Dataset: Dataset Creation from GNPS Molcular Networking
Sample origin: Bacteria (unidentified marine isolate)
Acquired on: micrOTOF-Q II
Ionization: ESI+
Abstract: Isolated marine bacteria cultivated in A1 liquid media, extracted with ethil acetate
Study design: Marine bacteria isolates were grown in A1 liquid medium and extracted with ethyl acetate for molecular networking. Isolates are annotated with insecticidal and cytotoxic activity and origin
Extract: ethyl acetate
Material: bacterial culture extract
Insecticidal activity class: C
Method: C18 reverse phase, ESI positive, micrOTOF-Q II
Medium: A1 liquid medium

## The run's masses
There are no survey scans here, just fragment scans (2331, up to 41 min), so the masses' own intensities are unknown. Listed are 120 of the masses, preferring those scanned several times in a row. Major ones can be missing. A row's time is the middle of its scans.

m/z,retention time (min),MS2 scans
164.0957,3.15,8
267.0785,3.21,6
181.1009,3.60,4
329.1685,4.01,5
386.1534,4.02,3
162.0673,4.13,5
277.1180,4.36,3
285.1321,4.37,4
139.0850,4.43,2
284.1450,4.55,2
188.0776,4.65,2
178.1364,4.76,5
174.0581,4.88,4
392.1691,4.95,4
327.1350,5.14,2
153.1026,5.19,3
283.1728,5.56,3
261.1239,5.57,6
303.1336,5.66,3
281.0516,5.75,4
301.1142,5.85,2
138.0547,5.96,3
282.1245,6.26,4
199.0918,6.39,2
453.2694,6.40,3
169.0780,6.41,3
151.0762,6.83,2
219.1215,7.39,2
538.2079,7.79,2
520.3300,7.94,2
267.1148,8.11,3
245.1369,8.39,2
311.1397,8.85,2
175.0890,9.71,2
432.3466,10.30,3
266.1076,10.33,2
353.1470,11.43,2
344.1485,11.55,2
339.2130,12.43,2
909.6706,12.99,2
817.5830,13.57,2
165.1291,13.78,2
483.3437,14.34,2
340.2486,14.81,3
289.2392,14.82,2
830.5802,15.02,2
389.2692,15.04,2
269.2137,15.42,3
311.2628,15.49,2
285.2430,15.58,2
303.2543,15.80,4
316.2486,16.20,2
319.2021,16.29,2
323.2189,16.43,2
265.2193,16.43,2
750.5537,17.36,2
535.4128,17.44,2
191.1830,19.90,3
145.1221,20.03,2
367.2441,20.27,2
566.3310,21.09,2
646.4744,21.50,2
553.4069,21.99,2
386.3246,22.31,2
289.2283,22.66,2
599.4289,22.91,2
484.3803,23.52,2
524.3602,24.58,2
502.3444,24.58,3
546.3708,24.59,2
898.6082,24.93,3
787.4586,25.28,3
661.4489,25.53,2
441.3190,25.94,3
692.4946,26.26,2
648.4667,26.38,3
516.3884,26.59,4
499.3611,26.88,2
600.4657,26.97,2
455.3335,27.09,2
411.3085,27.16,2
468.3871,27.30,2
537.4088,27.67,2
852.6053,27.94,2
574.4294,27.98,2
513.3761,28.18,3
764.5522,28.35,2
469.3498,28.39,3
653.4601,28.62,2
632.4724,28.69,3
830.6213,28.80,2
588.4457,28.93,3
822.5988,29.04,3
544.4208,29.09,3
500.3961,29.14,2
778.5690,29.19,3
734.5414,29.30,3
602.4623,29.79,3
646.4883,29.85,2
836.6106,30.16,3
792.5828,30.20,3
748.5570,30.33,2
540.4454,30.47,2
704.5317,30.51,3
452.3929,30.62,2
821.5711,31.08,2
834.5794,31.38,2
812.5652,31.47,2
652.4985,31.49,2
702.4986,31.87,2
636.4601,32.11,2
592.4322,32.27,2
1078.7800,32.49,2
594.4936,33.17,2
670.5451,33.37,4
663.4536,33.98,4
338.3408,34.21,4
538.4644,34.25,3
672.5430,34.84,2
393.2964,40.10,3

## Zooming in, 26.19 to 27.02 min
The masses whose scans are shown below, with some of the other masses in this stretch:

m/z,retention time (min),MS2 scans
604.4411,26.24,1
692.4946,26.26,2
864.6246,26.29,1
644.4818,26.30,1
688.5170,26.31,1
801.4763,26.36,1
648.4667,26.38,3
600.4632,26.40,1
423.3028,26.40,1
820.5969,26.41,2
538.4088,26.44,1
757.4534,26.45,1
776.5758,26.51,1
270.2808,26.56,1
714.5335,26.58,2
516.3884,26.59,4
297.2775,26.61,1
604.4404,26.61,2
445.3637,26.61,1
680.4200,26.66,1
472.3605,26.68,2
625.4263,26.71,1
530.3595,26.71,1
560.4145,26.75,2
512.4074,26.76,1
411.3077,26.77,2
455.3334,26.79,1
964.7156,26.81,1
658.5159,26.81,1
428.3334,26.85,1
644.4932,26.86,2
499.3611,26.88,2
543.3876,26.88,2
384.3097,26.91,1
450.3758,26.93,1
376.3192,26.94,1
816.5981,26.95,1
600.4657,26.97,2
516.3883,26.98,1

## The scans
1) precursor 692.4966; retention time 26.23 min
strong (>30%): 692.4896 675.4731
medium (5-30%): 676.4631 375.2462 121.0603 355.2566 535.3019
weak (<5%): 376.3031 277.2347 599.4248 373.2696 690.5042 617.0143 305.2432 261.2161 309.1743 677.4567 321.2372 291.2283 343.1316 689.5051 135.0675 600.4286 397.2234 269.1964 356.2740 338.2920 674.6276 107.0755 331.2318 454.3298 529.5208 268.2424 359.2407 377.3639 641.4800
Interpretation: Ion formula probably C36H70NO11+. This scan alone may not settle the call.

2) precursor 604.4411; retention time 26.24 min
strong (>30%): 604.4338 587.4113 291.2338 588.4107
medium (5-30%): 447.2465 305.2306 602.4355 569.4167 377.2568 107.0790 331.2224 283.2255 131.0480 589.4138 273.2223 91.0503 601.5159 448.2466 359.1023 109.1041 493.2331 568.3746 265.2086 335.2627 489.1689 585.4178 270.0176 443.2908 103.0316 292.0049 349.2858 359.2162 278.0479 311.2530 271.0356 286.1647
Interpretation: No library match. Candidate ion formulas, none certain: C39H58NO4+, score 0.10. Precursor loses NH3 to 587.4113.

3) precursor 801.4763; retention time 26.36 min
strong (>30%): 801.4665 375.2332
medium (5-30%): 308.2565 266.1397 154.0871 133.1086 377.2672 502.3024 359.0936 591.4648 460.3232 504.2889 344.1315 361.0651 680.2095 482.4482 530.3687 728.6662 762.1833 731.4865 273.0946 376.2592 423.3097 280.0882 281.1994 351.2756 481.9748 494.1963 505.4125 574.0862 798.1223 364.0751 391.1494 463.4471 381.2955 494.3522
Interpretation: Ion formula probably C40H74KO13+. This ion alone may not settle the call. (p = 0.52).
Peaks: 273.0946 C12H17O7+ | 351.2756 C18H39O6+ | 377.2672 C23H37O4+ | 381.2955 C23H41O4+ | 423.3097 C25H43O5+ | 463.4471 C31H59O2+ | 505.4125 C28H57O7+ | 591.4648 C36H63O6+ | 731.4865 C39H71O12+ (CH3KO lost) | 801.4665 precursor

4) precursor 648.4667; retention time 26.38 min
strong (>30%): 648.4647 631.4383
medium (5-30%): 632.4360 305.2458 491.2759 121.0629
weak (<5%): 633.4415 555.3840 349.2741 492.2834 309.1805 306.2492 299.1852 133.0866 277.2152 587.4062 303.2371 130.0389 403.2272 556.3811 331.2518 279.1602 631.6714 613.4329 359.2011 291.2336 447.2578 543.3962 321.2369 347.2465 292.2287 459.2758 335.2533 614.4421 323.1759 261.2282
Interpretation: Ion formula C34H66NO10+; adduct and structure open. (p = 0.93).
Peaks: 121.0629 C8H9O+ | 277.2152 C18H29O2+ | 299.1852 C16H27O5+ | 305.2458 C20H33O2+ | 309.1805 C21H25O2+ | 349.2741 C22H37O3+ | 492.2834 C23H42NO10+ | 555.3840 C31H55O8+ | 587.4062 C32H59O9+ (C2H7NO lost) | 631.4383 C34H63O10+ (NH3 lost) | 632.4360 C33H62NO10+ (CH4 lost) | 648.4647 precursor

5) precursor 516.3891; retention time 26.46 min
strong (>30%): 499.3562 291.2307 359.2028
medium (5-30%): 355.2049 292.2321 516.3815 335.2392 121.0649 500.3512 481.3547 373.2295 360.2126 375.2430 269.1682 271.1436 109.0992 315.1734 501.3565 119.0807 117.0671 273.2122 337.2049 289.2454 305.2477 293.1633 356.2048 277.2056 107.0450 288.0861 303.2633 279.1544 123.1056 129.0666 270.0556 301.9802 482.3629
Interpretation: Ion formula probably C28H54NO7+. This scan alone may not settle the call. (p = 0.80).
Peaks: 109.0992 C8H13+ | 121.0649 C8H9O+ | 335.2392 C17H35O6+ | 359.2028 C18H31O7+ | 481.3547 C28H49O6+ (H2O + NH3 lost) | 499.3562 C28H51O7+ (NH3 lost) | 500.3512 C27H50NO7+ (CH4 lost) | 516.3815 precursor

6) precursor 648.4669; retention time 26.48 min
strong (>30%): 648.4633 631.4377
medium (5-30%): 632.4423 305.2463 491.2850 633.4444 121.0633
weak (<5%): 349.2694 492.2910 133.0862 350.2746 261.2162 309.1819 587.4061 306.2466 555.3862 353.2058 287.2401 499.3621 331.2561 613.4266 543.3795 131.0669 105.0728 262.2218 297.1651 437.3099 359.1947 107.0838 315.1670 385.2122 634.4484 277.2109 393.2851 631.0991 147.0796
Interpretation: Likely formula C34H62O10 ([M+NH4]+, ion C34H66NO10+). (p = 0.82).
Structure candidates for C34H62O10 [M+NH4]+, most likely first: CCCCCCCCCCc1ccc(OCCOCCOCCOCCOCCOCCOCCOCCOCCO)cc1 (in silico) 0.16 | CCC(C)(C)c1ccc(OCCOCCOCCOCCOCCOCCOCCOCCOCCO)c(C(C)(C)CC)c1 0.07 | none of these 0.77
Peaks: 121.0633 C8H9O+ | 305.2463 C20H33O2+ | 309.1819 C21H25O2+ | 349.2694 C22H37O3+ | 491.2850 C24H43O10+ | 631.4377 C34H63O10+ (NH3 lost) | 648.4633 precursor

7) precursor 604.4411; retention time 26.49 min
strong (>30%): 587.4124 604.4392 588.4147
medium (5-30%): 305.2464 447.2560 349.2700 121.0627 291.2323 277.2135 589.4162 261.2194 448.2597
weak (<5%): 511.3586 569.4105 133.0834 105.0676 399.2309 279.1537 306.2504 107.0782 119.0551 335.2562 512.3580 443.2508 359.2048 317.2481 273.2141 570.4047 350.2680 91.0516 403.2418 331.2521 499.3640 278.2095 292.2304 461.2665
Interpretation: Ion formula probably C32H62NO9+. (p = 0.61).
Peaks: 105.0676 C8H9+ | 121.0627 C8H9O+ | 261.2194 C18H29O+ | 277.2135 C18H29O2+ | 291.2323 C19H31O2+ | 305.2464 C20H33O2+ | 447.2560 C22H39O9+ | 511.3586 C29H51O7+ | 587.4124 C32H59O9+ (NH3 lost) | 604.4392 precursor

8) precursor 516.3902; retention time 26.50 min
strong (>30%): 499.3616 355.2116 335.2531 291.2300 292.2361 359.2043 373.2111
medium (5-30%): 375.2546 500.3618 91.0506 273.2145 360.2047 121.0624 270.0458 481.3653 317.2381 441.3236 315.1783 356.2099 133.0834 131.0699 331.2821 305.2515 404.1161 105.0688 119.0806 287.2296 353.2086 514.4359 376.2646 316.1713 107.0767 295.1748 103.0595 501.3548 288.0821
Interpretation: Ion formula probably C28H54NO7+. This scan alone may not settle the call.

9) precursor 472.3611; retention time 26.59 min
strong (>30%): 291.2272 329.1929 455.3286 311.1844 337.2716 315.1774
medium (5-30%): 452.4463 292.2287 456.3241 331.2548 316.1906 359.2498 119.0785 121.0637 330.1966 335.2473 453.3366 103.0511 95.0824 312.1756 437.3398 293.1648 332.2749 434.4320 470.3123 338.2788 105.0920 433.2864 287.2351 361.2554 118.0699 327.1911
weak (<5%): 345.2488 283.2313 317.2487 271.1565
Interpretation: Ion formula probably C26H50NO6+. This scan alone may not settle the call. Some main peaks are unassigned, so the spectrum may be mixed.

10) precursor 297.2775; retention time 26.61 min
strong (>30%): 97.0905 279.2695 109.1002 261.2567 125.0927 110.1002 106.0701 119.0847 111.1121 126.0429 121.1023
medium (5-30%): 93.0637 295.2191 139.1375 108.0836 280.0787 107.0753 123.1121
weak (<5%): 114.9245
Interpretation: Likely formula C19H36O2 ([M+H]+, ion C19H37O2+). Some main peaks are unassigned, so the spectrum may be mixed.

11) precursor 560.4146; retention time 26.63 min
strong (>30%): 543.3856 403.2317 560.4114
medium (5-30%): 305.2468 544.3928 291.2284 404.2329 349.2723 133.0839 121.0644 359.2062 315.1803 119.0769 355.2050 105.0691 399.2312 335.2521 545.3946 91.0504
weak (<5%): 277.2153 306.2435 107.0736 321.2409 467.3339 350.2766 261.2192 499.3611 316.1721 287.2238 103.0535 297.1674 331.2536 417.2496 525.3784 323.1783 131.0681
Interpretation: Likely formula C30H54O8 ([M+NH4]+, ion C30H58NO8+). (p = 0.78).
Peaks: 105.0691 C8H9+ | 121.0644 C8H9O+ | 277.2153 C18H29O2+ | 291.2284 C19H31O2+ | 305.2468 C20H33O2+ | 306.2435 C19H32NO2+ | 315.1803 C16H27O6+ | 359.2062 C18H31O7+ | 403.2317 C20H35O8+ | 467.3339 C27H47O6+ | 543.3856 C30H55O8+ (NH3 lost) | 560.4114 precursor

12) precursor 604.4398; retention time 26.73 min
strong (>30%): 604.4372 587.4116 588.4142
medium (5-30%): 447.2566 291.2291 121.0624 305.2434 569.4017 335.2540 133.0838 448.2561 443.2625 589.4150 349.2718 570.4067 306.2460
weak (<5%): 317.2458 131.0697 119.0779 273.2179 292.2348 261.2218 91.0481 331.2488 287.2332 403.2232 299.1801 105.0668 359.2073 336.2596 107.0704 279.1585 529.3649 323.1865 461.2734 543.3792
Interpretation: Ion formula C32H62NO9+; adduct and structure open. (p = 0.93).
Peaks: 121.0624 C8H9O+ | 131.0697 C6H11O3+ | 273.2179 C19H29O+ | 291.2291 C19H31O2+ | 305.2434 C20H33O2+ | 317.2458 C21H33O2+ | 447.2566 C22H39O9+ | 448.2561 C21H38NO9+ | 569.4017 C32H57O8+ (H2O + NH3 lost) | 587.4116 C32H59O9+ (NH3 lost) | 604.4372 precursor

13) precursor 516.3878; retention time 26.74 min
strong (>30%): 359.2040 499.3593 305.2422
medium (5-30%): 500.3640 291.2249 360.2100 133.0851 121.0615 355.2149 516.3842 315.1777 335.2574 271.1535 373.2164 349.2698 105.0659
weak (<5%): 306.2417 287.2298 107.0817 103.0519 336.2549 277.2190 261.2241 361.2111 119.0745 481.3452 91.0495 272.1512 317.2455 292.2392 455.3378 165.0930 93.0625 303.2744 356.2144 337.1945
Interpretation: Likely formula C28H50O7 ([M+NH4]+, ion C28H54NO7+). (p = 0.97).
Structure candidates for C28H50O7 [M+NH4]+, most likely first: CCCCCCCCCCc1ccc(OCCOCCOCCOCCOCCOCCO)cc1 0.19 | none of these 0.81
Peaks: 271.1535 C14H23O5+ | 315.1777 C16H27O6+ | 359.2040 C18H31O7+ | 373.2164 C19H33O7+ | 499.3593 C28H51O7+ (NH3 lost) | 516.3842 precursor

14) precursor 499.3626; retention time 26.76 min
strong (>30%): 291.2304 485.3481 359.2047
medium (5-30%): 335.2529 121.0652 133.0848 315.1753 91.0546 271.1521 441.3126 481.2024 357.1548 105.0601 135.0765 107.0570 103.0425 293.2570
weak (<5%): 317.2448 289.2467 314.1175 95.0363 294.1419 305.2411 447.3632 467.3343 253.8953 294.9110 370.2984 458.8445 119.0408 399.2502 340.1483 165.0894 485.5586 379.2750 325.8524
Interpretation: Ion formula C28H51O7+; adduct and structure open. This ion alone may not settle the call. (p = 0.97).
Peaks: 91.0546 C7H7+ | 121.0652 C8H9O+ | 271.1521 C14H23O5+ | 291.2304 C19H31O2+ | 315.1753 C16H27O6+ | 335.2529 C21H35O3+ | 359.2047 C18H31O7+ | 467.3343 C27H47O6+ (CH4O lost) | 485.3481 C27H49O7+ (CH2 lost)

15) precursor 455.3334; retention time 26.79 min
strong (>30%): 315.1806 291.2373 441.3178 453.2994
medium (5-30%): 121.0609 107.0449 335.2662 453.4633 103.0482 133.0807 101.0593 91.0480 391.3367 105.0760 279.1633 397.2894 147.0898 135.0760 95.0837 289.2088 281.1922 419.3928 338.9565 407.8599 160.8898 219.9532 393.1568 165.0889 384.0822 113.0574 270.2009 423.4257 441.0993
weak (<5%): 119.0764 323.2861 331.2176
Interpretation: Ion formula probably C26H47O6+. This ion alone may not settle the call. Some main peaks are unassigned, so the spectrum may be mixed.

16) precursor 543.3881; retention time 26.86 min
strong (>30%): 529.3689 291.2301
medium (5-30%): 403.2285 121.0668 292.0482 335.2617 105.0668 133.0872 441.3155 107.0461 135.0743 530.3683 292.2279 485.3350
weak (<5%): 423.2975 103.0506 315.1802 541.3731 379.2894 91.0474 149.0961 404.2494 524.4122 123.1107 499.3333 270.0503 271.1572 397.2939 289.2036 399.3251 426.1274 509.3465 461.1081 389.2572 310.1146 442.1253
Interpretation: Ion formula C30H55O8+; adduct and structure open. This ion alone may not settle the call. (p = 0.92).
Peaks: 291.2301 C19H31O2+ | 403.2285 C20H35O8+ | 423.2975 C21H43O8+ | 441.3155 C25H45O6+ | 529.3689 C29H53O8+ (CH2 lost)

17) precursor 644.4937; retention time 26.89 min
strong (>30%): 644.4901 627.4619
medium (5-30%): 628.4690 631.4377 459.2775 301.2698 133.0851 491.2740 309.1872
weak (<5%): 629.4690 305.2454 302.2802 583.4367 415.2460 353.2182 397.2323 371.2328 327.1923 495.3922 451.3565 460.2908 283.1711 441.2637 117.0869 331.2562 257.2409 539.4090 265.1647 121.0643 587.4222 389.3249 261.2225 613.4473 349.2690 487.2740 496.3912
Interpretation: Likely formula C32H66O11 ([M+NH4]+, ion C32H70NO11+). (p = 0.76).
Structure candidates for C32H66O11 [M+NH4]+, most likely first: CCCCCCCCCCCCOCCOCCOCCOCCOCCOCCOCCOCCOCCOCCO 0.49 | none of these 0.51
Peaks: 133.0851 C6H13O3+ | 301.2698 C18H37O3+ | 305.2454 C20H33O2+ | 309.1872 C14H29O7+ | 459.2775 C20H43O11+ | 583.4367 C30H63O10+ (C2H7NO lost) | 627.4619 C32H67O11+ (NH3 lost) | 644.4901 precursor

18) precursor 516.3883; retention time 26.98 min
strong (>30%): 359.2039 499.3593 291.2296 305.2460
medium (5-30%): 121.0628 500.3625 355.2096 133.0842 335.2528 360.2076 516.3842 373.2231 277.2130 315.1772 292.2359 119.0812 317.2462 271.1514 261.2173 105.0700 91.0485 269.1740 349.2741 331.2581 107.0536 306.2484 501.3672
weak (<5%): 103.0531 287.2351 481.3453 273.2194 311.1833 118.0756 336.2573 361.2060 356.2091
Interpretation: Likely formula C28H50O7 ([M+NH4]+, ion C28H54NO7+). (p = 0.82).
Structure candidates for C28H50O7 [M+NH4]+, most likely first: CCCCCCCCCCc1ccc(OCCOCCOCCOCCOCCOCCO)cc1 0.18 | none of these 0.82
Peaks: 103.0531 C8H7+ | 105.0700 C8H9+ | 121.0628 C8H9O+ | 261.2173 C18H29O+ | 269.1740 C15H25O4+ | 271.1514 C14H23O5+ | 273.2194 C19H29O+ | 277.2130 C18H29O2+ | 315.1772 C16H27O6+ | 359.2039 C18H31O7+ | 373.2231 C19H33O7+ | 481.3453 C28H49O6+ (H2O + NH3 lost) | 499.3593 C28H51O7+ (NH3 lost) | 516.3842 precursor

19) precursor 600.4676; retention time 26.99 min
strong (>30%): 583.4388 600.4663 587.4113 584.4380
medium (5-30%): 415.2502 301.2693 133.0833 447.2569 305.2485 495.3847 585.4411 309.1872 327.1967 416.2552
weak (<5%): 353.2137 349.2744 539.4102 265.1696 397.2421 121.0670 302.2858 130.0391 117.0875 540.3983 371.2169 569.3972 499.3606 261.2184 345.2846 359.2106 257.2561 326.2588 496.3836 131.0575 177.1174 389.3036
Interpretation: Ion formula C30H66NO10+; adduct and structure open. (p = 0.96). Class: Organooxygen compounds.
Peaks: 301.2693 C18H37O3+ | 305.2485 C20H33O2+ | 309.1872 C14H29O7+ | 415.2502 C18H39O10+ | 495.3847 C26H55O8+ | 583.4388 C30H63O10+ (NH3 lost) | 584.4380 C29H62NO10+ (CH4 lost) | 600.4663 precursor

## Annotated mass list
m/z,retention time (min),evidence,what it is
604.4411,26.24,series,"likely a PEG-type polymer or detergent, in a series 44.026 Da apart in neutral mass"
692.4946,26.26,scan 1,"tentatively C36H70NO11+, in a PEG-type series, so probably a contaminant"
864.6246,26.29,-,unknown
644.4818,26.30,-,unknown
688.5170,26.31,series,"likely a PEG-type polymer or detergent, in a series 44.026 Da apart in neutral mass"
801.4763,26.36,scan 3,tentatively C40H74KO13+
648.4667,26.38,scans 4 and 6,"probably C34H62O10 [M+NH4]+, in a PEG-type series, so probably a contaminant"
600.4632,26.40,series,"likely a PEG-type polymer or detergent, in a series 44.026 Da apart in neutral mass"
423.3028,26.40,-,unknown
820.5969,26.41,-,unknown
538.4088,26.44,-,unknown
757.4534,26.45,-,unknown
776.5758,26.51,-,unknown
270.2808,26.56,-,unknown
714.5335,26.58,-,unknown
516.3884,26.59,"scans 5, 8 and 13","probably C28H50O7 [M+NH4]+, in a PEG-type series, so probably a contaminant"
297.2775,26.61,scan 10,probably C19H36O2 [M+H]+ (the spectrum may be mixed)
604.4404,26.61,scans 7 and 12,"tentatively C32H62NO9+, in a PEG-type series, so probably a contaminant"
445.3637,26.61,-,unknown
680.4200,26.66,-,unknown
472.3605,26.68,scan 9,"tentatively C26H50NO6+ (the spectrum may be mixed), in a PEG-type series, so probably a contaminant"
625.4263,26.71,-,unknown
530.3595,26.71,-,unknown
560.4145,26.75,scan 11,"probably C30H54O8 [M+NH4]+, in a PEG-type series, so probably a contaminant"
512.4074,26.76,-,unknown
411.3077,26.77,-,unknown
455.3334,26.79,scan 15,tentatively C26H47O6+ (the spectrum may be mixed)
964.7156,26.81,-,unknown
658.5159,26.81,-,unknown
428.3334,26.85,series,"likely a PEG-type polymer or detergent, in a series 44.026 Da apart in neutral mass"
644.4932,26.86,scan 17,"probably C32H66O11 [M+NH4]+, in a PEG-type series, so probably a contaminant"
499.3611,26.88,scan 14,probably C28H51O7+
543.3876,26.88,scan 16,probably C30H55O8+
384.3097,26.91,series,"likely a PEG-type polymer or detergent, in a series 44.026 Da apart in neutral mass"
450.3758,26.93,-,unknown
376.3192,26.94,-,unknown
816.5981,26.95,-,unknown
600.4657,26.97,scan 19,"C30H66NO10+, in a PEG-type series, so probably a contaminant"
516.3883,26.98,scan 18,"probably C28H50O7 [M+NH4]+, in a PEG-type series, so probably a contaminant"